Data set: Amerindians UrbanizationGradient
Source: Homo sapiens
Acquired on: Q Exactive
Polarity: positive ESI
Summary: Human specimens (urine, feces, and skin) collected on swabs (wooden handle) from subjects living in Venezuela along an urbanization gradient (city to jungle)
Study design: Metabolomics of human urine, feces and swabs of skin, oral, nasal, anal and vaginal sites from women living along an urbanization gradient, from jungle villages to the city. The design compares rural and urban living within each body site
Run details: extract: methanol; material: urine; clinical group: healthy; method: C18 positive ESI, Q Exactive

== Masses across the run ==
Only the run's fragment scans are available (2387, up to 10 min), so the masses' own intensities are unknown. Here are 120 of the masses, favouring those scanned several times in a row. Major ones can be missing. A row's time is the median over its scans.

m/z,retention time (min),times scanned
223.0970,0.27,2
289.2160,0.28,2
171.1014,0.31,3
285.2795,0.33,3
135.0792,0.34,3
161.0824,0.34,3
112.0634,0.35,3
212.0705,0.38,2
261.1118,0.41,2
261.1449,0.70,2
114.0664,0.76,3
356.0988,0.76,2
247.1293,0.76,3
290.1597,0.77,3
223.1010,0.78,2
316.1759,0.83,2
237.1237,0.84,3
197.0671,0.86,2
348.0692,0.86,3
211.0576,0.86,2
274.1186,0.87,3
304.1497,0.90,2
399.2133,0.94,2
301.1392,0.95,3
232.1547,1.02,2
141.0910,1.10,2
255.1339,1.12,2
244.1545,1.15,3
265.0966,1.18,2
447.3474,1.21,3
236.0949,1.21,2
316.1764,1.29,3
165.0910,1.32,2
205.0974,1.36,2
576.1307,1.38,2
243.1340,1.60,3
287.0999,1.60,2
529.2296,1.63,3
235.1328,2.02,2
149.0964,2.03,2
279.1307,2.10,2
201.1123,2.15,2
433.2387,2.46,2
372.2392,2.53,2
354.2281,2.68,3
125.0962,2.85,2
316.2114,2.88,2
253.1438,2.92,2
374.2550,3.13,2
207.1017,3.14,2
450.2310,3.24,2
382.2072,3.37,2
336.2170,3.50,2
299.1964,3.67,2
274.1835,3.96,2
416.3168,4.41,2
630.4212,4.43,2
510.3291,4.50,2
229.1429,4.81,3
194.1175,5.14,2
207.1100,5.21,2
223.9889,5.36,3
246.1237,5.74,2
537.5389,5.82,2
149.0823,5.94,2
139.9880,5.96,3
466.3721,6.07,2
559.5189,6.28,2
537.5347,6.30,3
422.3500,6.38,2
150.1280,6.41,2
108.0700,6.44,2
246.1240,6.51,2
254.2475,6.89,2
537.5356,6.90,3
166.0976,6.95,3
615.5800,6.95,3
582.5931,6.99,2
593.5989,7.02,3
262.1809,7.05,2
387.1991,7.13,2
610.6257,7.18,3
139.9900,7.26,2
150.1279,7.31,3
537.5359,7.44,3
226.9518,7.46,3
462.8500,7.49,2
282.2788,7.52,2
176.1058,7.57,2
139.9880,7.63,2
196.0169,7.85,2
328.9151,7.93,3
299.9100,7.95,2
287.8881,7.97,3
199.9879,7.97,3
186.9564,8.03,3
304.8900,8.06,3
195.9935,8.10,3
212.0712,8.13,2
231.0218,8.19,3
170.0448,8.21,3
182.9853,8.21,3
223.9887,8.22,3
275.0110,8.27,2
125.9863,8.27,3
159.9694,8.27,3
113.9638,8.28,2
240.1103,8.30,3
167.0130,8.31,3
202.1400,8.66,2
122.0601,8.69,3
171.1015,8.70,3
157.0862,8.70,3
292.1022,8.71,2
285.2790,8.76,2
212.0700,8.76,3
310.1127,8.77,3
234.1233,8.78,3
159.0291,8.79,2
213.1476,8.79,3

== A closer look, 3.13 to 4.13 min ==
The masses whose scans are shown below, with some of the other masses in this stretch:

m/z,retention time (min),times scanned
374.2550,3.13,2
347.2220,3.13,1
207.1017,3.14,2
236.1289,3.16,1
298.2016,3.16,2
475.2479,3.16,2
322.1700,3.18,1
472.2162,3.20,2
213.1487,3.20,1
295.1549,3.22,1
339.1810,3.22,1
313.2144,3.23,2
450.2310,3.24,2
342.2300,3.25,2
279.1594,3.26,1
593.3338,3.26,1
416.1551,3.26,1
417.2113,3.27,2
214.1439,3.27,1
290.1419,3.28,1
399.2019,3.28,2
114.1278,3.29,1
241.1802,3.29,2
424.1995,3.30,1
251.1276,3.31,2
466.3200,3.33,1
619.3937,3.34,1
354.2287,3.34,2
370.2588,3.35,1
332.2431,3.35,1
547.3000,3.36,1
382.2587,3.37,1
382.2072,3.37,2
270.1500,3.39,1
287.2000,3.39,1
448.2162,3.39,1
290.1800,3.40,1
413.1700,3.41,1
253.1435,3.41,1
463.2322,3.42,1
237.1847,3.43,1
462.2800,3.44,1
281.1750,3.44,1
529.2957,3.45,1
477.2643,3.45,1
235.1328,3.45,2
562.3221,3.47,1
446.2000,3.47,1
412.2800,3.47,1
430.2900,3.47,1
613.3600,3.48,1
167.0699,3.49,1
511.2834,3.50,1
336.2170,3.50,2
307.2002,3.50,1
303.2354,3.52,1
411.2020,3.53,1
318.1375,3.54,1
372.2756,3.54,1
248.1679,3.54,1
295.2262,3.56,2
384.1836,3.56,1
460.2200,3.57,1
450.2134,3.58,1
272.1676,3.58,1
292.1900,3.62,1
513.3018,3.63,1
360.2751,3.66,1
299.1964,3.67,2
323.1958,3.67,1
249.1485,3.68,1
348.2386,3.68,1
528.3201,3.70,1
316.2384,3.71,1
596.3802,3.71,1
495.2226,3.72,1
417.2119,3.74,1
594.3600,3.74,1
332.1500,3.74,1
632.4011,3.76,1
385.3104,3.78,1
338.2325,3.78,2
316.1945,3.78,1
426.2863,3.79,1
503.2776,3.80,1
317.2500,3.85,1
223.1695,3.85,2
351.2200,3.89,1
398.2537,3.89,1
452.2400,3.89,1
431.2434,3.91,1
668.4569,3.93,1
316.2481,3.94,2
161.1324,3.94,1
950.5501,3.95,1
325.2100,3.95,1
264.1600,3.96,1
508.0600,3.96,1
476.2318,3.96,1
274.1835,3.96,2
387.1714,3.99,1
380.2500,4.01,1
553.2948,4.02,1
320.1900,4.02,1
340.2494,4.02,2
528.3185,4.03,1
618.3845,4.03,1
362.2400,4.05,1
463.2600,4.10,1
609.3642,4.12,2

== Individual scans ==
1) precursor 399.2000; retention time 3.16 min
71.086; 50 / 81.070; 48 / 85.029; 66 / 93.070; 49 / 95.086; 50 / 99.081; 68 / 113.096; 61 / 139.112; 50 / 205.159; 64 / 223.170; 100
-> The ion is C20H31O8+.
Fragment ions: 71.086 C5H11+ | 81.070 C6H9+ | 85.029 C4H5O2+ | 93.070 C7H9+ | 95.086 C7H11+ | 99.081 C6H11O+ | 113.096 C7H13O+ | 139.112 C9H15O+ | 205.159 C14H21O+ | 223.170 C14H23O2+

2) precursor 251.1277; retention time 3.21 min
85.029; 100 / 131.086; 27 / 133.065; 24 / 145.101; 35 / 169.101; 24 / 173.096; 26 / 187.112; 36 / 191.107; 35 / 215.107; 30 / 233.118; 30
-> The ion is C14H19O4+.
Fragment ions: 85.029 C4H5O2+ | 131.086 C10H11+ | 133.065 C9H9O+ | 145.101 C11H13+ | 169.101 C13H13+ | 173.096 C12H13O+ (loss of C2H6O3) | 187.112 C13H15O+ (loss of CH2O2 + H2O) | 191.107 C12H15O2+ (loss of C2H4O2) | 215.107 C14H15O2+ (loss of 2 H2O) | 233.118 C14H17O3+ (loss of H2O)

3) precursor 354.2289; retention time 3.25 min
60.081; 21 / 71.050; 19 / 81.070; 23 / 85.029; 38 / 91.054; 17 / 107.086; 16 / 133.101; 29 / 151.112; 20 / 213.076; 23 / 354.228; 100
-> CAR 12:3;O, C19H31NO5, [M+H]+; acylcarnitine by its class-specific fragments. The places of the oxygens and of any double bond are not determined.
Fragment ions: 60.081 C3H10N+ | 71.050 C4H7O+ | 81.070 C6H9+ | 85.029 C4H5O2+ | 91.054 C7H7+ | 107.086 C8H11+ | 133.101 C10H13+ | 151.112 C10H15O+ | 213.076 C10H13O5+ | 354.228 C19H32NO5+ precursor

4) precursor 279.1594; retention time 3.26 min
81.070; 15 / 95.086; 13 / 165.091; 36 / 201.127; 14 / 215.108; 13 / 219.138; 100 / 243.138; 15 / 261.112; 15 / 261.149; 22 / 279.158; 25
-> The ion is C16H23O4+.
Fragment ions: 81.070 C6H9+ | 95.086 C7H11+ | 165.091 C10H13O2+ | 201.127 C14H17O+ (loss of C2H6O3) | 215.108 C14H15O2+ | 219.138 C14H19O2+ (loss of C2H4O2) | 243.138 C16H19O2+ (loss of 2 H2O) | 261.149 C16H21O3+ (loss of H2O) | 279.158 C16H23O4+ precursor

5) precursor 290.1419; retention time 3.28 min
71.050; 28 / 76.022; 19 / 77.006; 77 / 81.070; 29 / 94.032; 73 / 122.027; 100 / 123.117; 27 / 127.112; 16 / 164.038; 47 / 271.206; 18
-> Tentative composition C13H24NO4S+.
Fragment ions: 71.050 C4H7O+ | 76.022 C2H6NS+ | 77.006 C2H5OS+ | 81.070 C6H9+ | 94.032 C2H8NOS+ | 122.027 C3H8NO2S+ | 123.117 C9H15+ | 127.112 C8H15O+ | 164.038 C5H10NO3S+

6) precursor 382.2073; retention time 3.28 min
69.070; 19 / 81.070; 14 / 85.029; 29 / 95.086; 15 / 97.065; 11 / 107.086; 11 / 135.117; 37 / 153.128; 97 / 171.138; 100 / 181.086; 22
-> C16H32NO9+; most likely C16H28O9 as [M+NH4]+. No structure assigned.
Fragment ions: 69.070 C5H9+ | 81.070 C6H9+ | 85.029 C4H5O2+ | 95.086 C7H11+ | 97.065 C6H9O+ | 107.086 C8H11+ | 135.117 C10H15+ | 153.128 C10H17O+ | 171.138 C10H19O2+ | 181.086 C10H13O3+

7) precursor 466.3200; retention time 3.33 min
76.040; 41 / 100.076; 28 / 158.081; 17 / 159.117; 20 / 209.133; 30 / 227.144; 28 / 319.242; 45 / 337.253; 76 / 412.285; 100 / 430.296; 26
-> Tentatively glycocholic acid, CC(CCC(=O)NCC(=O)O)C1CCC2C3C(O)CC4CC(O)CCC4(C)C3CC(O)C12C (C26H43NO6, [M+H]+).
Fragment ions: 76.040 C2H6NO2+ | 100.076 C5H10NO+ | 158.081 C7H12NO3+ | 159.117 C12H15+ | 209.133 C16H17+ | 227.144 C16H19O+ | 319.242 C24H31+ | 337.253 C24H33O+ | 412.285 C26H38NO3+ (loss of 3 H2O) | 430.296 C26H40NO4+ (loss of 2 H2O)
Candidates for C26H43NO6 [M+H]+, with the chance of each: glycocholic acid, CC(CCC(=O)NCC(=O)O)C1CCC2C3C(O)CC4CC(O)CCC4(C)C3CC(O)C12C, p=54% | CC(CCC(=O)NCC(=O)O)C1CCC2C3(O)CCC4CC(O)CCC4(C)C3CC(O)C12C, p=7% | glycohyocholic acid, CC(CCC(=O)NCC(=O)O)C1CCC2C3C(O)C(O)C4CC(O)CCC4(C)C3CCC12C, p=6% | something else, p=33%

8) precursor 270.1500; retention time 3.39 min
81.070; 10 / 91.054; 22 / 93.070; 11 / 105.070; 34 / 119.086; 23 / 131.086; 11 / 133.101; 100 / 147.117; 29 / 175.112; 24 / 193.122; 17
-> Low-mass fragments fit 147.117 C11H15+, 133.101 C10H13+, 131.086 C10H11+, 119.086 C9H11+, 105.070 C8H9+, 93.070 C7H9+, 91.054 C7H7+, 81.070 C6H9+. Tentative formulas, best first: C17H20NO2+, score 0.18.

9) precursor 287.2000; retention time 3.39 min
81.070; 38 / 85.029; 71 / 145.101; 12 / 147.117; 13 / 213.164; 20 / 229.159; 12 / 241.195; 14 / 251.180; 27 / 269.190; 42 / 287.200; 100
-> Tentative composition C19H27O2+.
Fragment ions: 81.070 C6H9+ | 85.029 C4H5O2+ | 145.101 C11H13+ | 147.117 C11H15+ | 213.164 C16H21+ (loss of C3H6O2) | 229.159 C16H21O+ (loss of C3H6O) | 241.195 C18H25+ (loss of CH2O2) | 251.180 C19H23+ (loss of 2 H2O) | 269.190 C19H25O+ (loss of H2O) | 287.200 C19H27O2+ precursor

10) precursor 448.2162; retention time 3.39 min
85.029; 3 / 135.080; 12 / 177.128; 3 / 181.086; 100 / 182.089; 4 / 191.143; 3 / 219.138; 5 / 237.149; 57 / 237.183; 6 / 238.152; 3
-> Tentative composition C20H34NO10+.
Fragment ions: 135.080 C9H11O+ | 181.086 C10H13O3+ | 219.138 C14H19O2+ | 237.149 C14H21O3+

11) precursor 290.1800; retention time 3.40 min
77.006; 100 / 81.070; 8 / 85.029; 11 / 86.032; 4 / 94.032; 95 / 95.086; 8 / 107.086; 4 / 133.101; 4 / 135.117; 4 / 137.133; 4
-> Tentative composition C14H28NO3S+.
Fragment ions: 77.006 C2H5OS+ | 81.070 C6H9+ | 85.029 C4H5O2+ | 94.032 C2H8NOS+ | 95.086 C7H11+ | 133.101 C10H13+

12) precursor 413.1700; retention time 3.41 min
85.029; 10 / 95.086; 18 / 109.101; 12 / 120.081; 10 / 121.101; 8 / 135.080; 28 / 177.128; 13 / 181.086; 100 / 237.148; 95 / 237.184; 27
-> Low-mass fragments fit 121.101 C9H13+, 120.081 C8H10N+, 109.101 C8H13+, 95.086 C7H11+, 85.029 C4H5O2+. Tentative formulas, best first: C22H25N2O6+, score 0.34.

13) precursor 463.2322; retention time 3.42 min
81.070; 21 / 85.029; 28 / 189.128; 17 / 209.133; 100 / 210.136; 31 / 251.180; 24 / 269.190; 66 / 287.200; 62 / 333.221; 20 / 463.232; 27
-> C25H35O8+; most likely C25H34O8 as [M+H]+. No structure assigned.
Fragment ions: 81.070 C6H9+ | 85.029 C4H5O2+ | 189.128 C13H17O+ | 209.133 C16H17+ | 251.180 C19H23+ | 269.190 C19H25O+ | 287.200 C19H27O2+ | 333.221 C24H29O+ | 463.232 C25H35O8+ precursor
Candidates for C25H34O8 [M+H]+, with the chance of each: 6-dehydrotestosterone 17-glucosiduronic acid, CC12CCC(=O)C=C1C=CC1C2CCC2(C)C(OC3OC(C(=O)O)C(O)C(O)C3O)CCC12, p=7% | CC12CCC3C(CC=C4C=C(OC5OC(C(=O)O)C(O)C(O)C5O)CCC43C)C1CCC2=O, p=5% | something else, p=88%

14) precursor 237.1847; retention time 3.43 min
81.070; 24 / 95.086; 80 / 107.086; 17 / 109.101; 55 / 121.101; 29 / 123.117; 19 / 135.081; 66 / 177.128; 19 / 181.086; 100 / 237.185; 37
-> C15H25O2+; most likely C15H24O2 as [M+H]+. No structure assigned.
Fragment ions: 81.070 C6H9+ | 95.086 C7H11+ | 107.086 C8H11+ | 109.101 C8H13+ | 121.101 C9H13+ | 123.117 C9H15+ | 135.081 C9H11O+ | 177.128 C12H17O+ (loss of C3H8O) | 237.185 C15H25O2+ precursor
Candidates for C15H24O2 [M+H]+, with the chance of each: farnesoic acid, CC(C)=CCCC(C)=CCCC(C)=CC(=O)O, p=8% | Sanghuanglin, C=C1CCCC(C)(C)C1CCC(C)=CC(=O)O, p=5% | something else, p=87%

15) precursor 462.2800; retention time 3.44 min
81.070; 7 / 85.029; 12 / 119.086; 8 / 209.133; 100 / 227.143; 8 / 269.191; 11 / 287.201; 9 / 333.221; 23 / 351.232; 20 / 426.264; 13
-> Low-mass fragments fit 119.086 C9H11+, 85.029 C4H5O2+, 81.070 C6H9+.

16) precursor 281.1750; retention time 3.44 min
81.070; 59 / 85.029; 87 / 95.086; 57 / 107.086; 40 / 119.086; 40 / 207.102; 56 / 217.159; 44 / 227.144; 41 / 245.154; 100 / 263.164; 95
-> Neutral losses: H2O to 263.164, 2 H2O to 245.154, 3 H2O to 227.144, CH2O2 + H2O to 217.159. Low-mass fragments fit 119.086 C9H11+, 107.086 C8H11+, 95.086 C7H11+, 85.029 C4H5O2+, 81.070 C6H9+.

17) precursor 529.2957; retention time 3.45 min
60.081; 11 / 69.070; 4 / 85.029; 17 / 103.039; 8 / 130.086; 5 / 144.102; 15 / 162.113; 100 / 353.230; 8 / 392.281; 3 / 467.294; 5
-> Low-mass fragments fit 162.113 C7H16NO3+, 144.102 C7H14NO2+, 103.039 C4H7O3+, 85.029 C4H5O2+, 60.081 C3H10N+. Tentative formulas, best first: C26H45N2O7S+, score 0.23.

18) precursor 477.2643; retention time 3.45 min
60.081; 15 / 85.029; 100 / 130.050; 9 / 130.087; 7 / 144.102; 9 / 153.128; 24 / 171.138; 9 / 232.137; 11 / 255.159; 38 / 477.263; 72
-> C22H41N2O7S+; most likely C22H40N2O7S as [M+H]+. No structure assigned.
Fragment ions: 60.081 C3H10N+ | 85.029 C4H5O2+ | 130.050 C5H8NO3+ | 130.087 C6H12NO2+ | 144.102 C7H14NO2+ | 153.128 C10H17O+ | 171.138 C10H19O2+ | 232.137 C11H22NO2S+ | 255.159 C14H23O4+ | 477.263 C22H41N2O7S+ precursor
Candidates for C22H40N2O7S [M+H]+, with the chance of each: CCCCCCCC(CC(=O)OC(CC(=O)[O-])C[N+](C)(C)C)SCC(NC(C)=O)C(=O)O (in silico), p=13% | something else, p=87%

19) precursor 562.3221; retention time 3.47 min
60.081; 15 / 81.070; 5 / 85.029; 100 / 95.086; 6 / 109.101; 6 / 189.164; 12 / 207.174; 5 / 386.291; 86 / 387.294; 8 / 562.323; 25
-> C27H48NO11+; most likely C27H47NO11 as [M+H]+. No structure assigned.
Fragment ions: 60.081 C3H10N+ | 81.070 C6H9+ | 85.029 C4H5O2+ | 95.086 C7H11+ | 109.101 C8H13+ | 189.164 C14H21+ | 207.174 C14H23O+ | 386.291 C21H40NO5+ | 562.323 C27H48NO11+ precursor

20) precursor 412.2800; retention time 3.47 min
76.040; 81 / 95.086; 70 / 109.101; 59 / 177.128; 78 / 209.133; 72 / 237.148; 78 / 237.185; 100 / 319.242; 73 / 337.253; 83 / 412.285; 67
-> Low-mass fragments fit 109.101 C8H13+, 95.086 C7H11+, 76.040 C2H6NO2+.

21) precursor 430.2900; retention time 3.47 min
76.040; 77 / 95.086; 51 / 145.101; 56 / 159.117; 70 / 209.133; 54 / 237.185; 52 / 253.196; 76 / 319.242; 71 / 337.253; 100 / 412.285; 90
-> Low-mass fragments fit 159.117 C12H15+, 145.101 C11H13+, 95.086 C7H11+, 76.040 C2H6NO2+.

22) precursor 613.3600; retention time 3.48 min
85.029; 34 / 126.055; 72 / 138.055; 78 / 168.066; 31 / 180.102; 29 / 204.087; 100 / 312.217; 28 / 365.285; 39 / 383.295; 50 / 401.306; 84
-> Tentative composition C32H53O11+. This ion alone may not settle the call. Some main peaks are unassigned, so the spectrum may be mixed.

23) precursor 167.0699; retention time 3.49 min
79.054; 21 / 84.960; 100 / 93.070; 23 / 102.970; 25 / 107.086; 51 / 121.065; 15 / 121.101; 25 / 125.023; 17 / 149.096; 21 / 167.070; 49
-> Neutral losses: C3H6 to 125.023, CH2O2 to 121.065, C2H2O3 to 93.070. Low-mass fragments fit 107.086 C8H11+, 93.070 C7H9+, 79.054 C6H7+.

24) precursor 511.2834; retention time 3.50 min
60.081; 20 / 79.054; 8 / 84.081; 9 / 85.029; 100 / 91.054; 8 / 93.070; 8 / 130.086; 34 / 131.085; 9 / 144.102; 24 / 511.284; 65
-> Low-mass fragments fit 131.085 C10H11+, 93.070 C7H9+, 91.054 C7H7+, 85.029 C4H5O2+, 84.081 C5H10N+, 79.054 C6H7+, 60.081 C3H10N+. Tentative formulas, best first: C26H43N2O6S+, score 0.40.

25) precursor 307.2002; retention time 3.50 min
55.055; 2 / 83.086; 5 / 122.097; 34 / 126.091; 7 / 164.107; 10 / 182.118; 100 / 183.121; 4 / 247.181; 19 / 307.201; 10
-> Tentative composition C17H27N2O3+.
Fragment ions: 83.086 C6H11+ | 122.097 C8H12N+ | 126.091 C7H12NO+ | 164.107 C10H14NO+ | 182.118 C10H16NO2+ | 247.181 C15H23N2O+ (loss of C2H4O2) | 307.201 C17H27N2O3+ precursor

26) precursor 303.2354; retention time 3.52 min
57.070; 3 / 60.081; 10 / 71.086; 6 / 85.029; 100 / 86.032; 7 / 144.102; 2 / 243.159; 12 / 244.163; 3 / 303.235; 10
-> Low-mass fragments fit 85.029 C4H5O2+, 71.086 C5H11+, 60.081 C3H10N+. Tentative formulas, best first: C17H35O2S+, score 0.30.

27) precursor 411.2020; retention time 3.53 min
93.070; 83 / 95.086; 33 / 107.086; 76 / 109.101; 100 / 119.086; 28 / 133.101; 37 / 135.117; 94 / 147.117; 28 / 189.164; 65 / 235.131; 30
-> Tentative composition C21H31O8+.
Fragment ions: 93.070 C7H9+ | 95.086 C7H11+ | 107.086 C8H11+ | 109.101 C8H13+ | 119.086 C9H11+ | 133.101 C10H13+ | 135.117 C10H15+ | 147.117 C11H15+ | 189.164 C14H21+

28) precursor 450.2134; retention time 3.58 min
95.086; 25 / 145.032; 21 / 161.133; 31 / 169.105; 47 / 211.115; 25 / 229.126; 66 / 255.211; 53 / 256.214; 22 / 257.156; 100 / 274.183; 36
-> Low-mass fragments fit 161.133 C12H17+, 95.086 C7H11+.

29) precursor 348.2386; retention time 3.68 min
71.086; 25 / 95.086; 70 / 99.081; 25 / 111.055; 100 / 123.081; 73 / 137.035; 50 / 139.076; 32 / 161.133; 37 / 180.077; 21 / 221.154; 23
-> C17H34NO6+; most likely C17H30O6 as [M+NH4]+. No structure assigned.
Fragment ions: 71.086 C5H11+ | 95.086 C7H11+ | 99.081 C6H11O+ | 123.081 C8H11O+ | 139.076 C8H11O2+ | 161.133 C12H17+ | 221.154 C14H21O2+

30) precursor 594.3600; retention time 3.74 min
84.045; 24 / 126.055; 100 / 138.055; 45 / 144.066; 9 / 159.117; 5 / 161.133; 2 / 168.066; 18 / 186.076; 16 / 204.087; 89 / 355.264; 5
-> [M+H]+ of C32H51NO9; a weak lead is CC(=O)NC1C(OC2C=C3CC(O)CCC3(C)C3CCC4(C)C(C(C)CCC(=O)O)CCC4C23)OC(CO)C(O)C1O or something close to it.
Fragment ions: 84.045 C4H6NO+ | 126.055 C6H8NO2+ | 138.055 C7H8NO2+ | 144.066 C6H10NO3+ | 159.117 C12H15+ | 168.066 C8H10NO3+ | 186.076 C8H12NO4+ | 204.087 C8H14NO5+ | 355.264 C24H35O2+
Candidates, with the chance of each: CC(=O)NC1C(OC2C=C3CC(O)CCC3(C)C3CCC4(C)C(C(C)CCC(=O)O)CCC4C23)OC(CO)C(O)C1O as [M+H]+, p=34% | CC(=O)NC1C(OC2CCC3(C)C(C2)C(O)C(O)C2C4CCC(C(C)CCC(=O)O)C4(C)CCC23)OC(CO)C(O)C1O as [M+H-H2O]+, p=8% | something else, p=58%

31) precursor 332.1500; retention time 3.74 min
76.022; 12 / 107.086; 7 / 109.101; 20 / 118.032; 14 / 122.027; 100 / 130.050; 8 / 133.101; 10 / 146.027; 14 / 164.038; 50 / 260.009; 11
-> Low-mass fragments fit 133.101 C10H13+, 130.050 C5H8NO3+, 109.101 C8H13+, 107.086 C8H11+.

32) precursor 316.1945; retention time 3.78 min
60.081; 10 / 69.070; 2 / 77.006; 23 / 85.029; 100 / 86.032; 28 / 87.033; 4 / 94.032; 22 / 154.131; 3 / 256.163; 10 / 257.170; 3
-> Low-mass fragments fit 85.029 C4H5O2+, 60.081 C3H10N+. Tentative formulas, best first: C16H30NO3S+, score 0.47.

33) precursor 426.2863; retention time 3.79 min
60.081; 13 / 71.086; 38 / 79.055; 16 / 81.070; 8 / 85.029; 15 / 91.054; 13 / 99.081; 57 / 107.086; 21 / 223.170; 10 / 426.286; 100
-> A weak lead: CAR 16:3;O2, C23H39NO6, [M+H]+.
Fragment ions: 60.081 C3H10N+ | 71.086 C5H11+ | 79.055 C6H7+ | 81.070 C6H9+ | 85.029 C4H5O2+ | 91.054 C7H7+ | 99.081 C6H11O+ | 107.086 C8H11+ | 223.170 C14H23O2+ | 426.286 C23H40NO6+ precursor

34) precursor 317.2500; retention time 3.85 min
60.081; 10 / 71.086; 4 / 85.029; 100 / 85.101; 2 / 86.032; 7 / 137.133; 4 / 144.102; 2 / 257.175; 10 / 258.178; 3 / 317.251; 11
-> Tentative composition C17H34NO4+. The selected precursor is its M+1 isotope peak.

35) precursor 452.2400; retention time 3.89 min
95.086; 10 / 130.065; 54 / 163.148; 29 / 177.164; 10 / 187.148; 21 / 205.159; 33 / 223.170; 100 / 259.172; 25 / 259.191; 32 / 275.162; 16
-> Tentative composition C25H35NNaO5+. This ion alone may not settle the call.
Fragment ions: 95.086 C7H11+ | 130.065 C9H8N+ | 163.148 C12H19+ | 177.164 C13H21+ | 187.148 C14H19+ | 205.159 C14H21O+ | 223.170 C14H23O2+ | 259.191 C14H27O4+ | 275.162 C15H24NaO3+

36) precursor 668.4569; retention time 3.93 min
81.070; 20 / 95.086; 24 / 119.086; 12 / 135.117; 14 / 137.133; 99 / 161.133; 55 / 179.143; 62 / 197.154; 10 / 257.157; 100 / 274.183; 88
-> Tentative formulas, best first: C37H66NO7S+, score 0.63. The first would be C37H65NO7S as [M+H]+. If C37H66NO7S+: assigned product ions: 274.183 C14H28NO2S+, 257.157 C14H25O2S+, 197.154 C12H21O2+, 179.143 C12H19O+, 161.133 C12H17+, 137.133 C10H17+, 135.117 C10H15+, 119.086 C9H11+, 95.086 C7H11+, 81.070 C6H9+.

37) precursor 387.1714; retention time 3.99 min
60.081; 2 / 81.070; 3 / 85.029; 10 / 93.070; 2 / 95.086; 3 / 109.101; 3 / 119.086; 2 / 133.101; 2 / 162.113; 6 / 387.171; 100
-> Low-mass fragments fit 133.101 C10H13+, 119.086 C9H11+, 109.101 C8H13+, 95.086 C7H11+, 93.070 C7H9+, 85.029 C4H5O2+, 81.070 C6H9+, 60.081 C3H10N+. Tentative formulas, best first: C24H23N2O3+, score 0.24.

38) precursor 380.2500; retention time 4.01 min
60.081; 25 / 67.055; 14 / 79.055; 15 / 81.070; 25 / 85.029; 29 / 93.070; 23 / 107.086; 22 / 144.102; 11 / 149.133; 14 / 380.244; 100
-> Low-mass fragments fit 149.133 C11H17+, 107.086 C8H11+, 93.070 C7H9+, 85.029 C4H5O2+, 81.070 C6H9+, 79.055 C6H7+, 67.055 C5H7+, 60.081 C3H10N+.

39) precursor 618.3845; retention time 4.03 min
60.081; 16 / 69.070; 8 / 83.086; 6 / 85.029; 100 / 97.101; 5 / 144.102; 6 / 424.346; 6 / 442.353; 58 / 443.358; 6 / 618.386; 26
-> C31H56NO11+; most likely C31H55NO11 as [M+H]+. No structure assigned. Likely class: Fatty Acyls.
Fragment ions: 60.081 C3H10N+ | 69.070 C5H9+ | 83.086 C6H11+ | 85.029 C4H5O2+ | 97.101 C7H13+ | 144.102 C7H14NO2+ | 442.353 C25H48NO5+ | 618.386 C31H56NO11+ precursor

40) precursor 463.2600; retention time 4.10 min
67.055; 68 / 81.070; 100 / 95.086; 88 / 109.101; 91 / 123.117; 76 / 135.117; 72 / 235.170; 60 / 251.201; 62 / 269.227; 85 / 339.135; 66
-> Low-mass fragments fit 135.117 C10H15+, 123.117 C9H15+, 109.101 C8H13+, 95.086 C7H11+, 81.070 C6H9+, 67.055 C5H7+. Tentative formulas, best first: C28H35N2O4+, score 0.28; C26H40O5P+, score 0.12.

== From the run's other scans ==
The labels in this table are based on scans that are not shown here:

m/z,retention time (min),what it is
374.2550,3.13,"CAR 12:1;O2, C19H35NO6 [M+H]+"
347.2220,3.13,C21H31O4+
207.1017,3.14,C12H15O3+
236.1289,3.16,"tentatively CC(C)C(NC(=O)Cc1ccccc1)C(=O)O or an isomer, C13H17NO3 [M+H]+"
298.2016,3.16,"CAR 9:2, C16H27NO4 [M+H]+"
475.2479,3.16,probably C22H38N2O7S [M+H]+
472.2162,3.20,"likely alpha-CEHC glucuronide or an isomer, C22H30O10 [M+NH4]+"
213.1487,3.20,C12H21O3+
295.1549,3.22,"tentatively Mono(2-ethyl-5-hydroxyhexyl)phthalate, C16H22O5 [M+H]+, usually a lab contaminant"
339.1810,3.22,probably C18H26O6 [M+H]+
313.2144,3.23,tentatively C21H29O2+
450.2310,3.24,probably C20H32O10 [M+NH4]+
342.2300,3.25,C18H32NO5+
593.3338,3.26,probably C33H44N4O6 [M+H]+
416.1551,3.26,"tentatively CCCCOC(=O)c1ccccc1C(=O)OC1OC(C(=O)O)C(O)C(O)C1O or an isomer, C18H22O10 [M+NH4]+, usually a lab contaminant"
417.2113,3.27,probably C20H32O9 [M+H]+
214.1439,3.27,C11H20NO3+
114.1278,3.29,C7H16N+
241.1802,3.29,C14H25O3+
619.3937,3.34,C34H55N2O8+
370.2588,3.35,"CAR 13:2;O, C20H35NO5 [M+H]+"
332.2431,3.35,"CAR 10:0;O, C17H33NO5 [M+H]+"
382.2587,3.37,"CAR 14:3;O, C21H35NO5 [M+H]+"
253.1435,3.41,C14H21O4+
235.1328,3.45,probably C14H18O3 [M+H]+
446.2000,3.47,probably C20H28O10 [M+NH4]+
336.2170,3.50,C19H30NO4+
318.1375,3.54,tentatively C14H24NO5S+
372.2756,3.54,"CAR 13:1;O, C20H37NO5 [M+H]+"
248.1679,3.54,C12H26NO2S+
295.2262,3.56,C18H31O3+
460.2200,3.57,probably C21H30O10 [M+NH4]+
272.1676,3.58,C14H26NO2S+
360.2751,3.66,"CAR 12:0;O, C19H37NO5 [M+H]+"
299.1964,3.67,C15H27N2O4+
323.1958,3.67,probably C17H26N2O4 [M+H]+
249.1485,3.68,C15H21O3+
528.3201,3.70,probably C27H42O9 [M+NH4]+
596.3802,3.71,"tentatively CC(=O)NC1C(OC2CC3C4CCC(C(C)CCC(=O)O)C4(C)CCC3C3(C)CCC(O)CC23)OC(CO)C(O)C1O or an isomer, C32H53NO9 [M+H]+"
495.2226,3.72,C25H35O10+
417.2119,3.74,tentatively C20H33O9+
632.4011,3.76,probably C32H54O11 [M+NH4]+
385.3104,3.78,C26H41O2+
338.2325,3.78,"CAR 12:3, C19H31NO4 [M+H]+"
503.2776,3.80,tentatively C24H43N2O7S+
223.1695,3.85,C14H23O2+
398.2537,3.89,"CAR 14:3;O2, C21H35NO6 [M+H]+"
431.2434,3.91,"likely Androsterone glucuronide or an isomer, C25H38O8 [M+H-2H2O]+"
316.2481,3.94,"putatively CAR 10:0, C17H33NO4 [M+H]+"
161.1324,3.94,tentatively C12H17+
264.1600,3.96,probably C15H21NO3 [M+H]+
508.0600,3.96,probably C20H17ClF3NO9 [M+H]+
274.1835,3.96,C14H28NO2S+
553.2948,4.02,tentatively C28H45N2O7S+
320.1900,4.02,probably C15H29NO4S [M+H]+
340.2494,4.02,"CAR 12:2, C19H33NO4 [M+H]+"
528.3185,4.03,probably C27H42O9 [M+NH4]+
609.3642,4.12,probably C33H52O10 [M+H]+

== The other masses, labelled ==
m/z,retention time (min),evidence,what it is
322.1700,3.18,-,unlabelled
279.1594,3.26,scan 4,C16H23O4+
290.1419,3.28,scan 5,tentatively C13H24NO4S+
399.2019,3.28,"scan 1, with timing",probably [M+H-H2O]+ of the molecule that gives 417.2113 (C20H32O9)
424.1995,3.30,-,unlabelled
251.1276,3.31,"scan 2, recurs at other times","C14H19O4+ (perhaps background, or a peak's tail)"
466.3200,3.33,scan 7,"tentatively glycocholic acid, C26H43NO6 [M+H]+"
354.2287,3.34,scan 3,"CAR 12:3;O, C19H31NO5 [M+H]+"
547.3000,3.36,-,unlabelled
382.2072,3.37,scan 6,probably C16H28O9 [M+NH4]+
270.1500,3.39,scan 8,unlabelled
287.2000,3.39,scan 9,tentatively C19H27O2+
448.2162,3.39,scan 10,tentatively C20H34NO10+
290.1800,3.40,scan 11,tentatively C14H28NO3S+
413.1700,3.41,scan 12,unlabelled
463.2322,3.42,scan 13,probably C25H34O8 [M+H]+
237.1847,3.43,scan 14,probably C15H24O2 [M+H]+
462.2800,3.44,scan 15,unlabelled
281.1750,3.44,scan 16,unlabelled
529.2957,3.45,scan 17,unlabelled
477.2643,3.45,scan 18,probably C22H40N2O7S [M+H]+
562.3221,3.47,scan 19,probably C27H47NO11 [M+H]+
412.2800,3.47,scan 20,unlabelled
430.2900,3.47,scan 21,unlabelled
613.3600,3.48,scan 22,tentatively C32H53O11+ (the spectrum may be mixed)
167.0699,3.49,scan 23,unlabelled
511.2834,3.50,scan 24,unlabelled
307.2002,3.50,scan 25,tentatively C17H27N2O3+
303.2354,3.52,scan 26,unlabelled
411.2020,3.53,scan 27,tentatively C21H31O8+
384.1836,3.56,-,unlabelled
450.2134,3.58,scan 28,unlabelled
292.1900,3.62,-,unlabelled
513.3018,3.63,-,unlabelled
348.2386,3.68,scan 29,probably C17H30O6 [M+NH4]+
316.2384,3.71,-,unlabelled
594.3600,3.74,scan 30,"tentatively CC(=O)NC1C(OC2C=C3CC(O)CCC3(C)C3CCC4(C)C(C(C)CCC(=O)O)CCC4C23)OC(CO)C(O)C1O or an isomer, C32H51NO9 [M+H]+"
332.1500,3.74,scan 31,unlabelled
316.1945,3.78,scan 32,unlabelled
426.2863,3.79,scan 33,"tentatively CAR 16:3;O2, C23H39NO6 [M+H]+"
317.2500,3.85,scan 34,perhaps an isotope peak of C17H34NO4+
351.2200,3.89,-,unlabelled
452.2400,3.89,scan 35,tentatively C25H35NNaO5+
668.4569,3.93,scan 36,unlabelled
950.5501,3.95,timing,probably [2M+NH4]+ of the molecule that gives 431.2434 (likely Androsterone glucuronide or an isomer)
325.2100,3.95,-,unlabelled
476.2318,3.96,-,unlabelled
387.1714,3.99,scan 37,unlabelled
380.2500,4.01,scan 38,unlabelled
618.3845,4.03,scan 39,probably C31H55NO11 [M+H]+
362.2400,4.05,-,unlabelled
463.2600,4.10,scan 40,unlabelled

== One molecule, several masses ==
- At 3.27 min, 2 masses probably come from one molecule, C20H32O9: 417.2113 [M+H]+ and 399.2019 [M+H-H2O]+.
- At 3.91 min, 2 masses probably come from one molecule, likely Androsterone glucuronide or an isomer (C25H38O8): 431.2434 [M+H-2H2O]+ and 950.5501 [2M+NH4]+.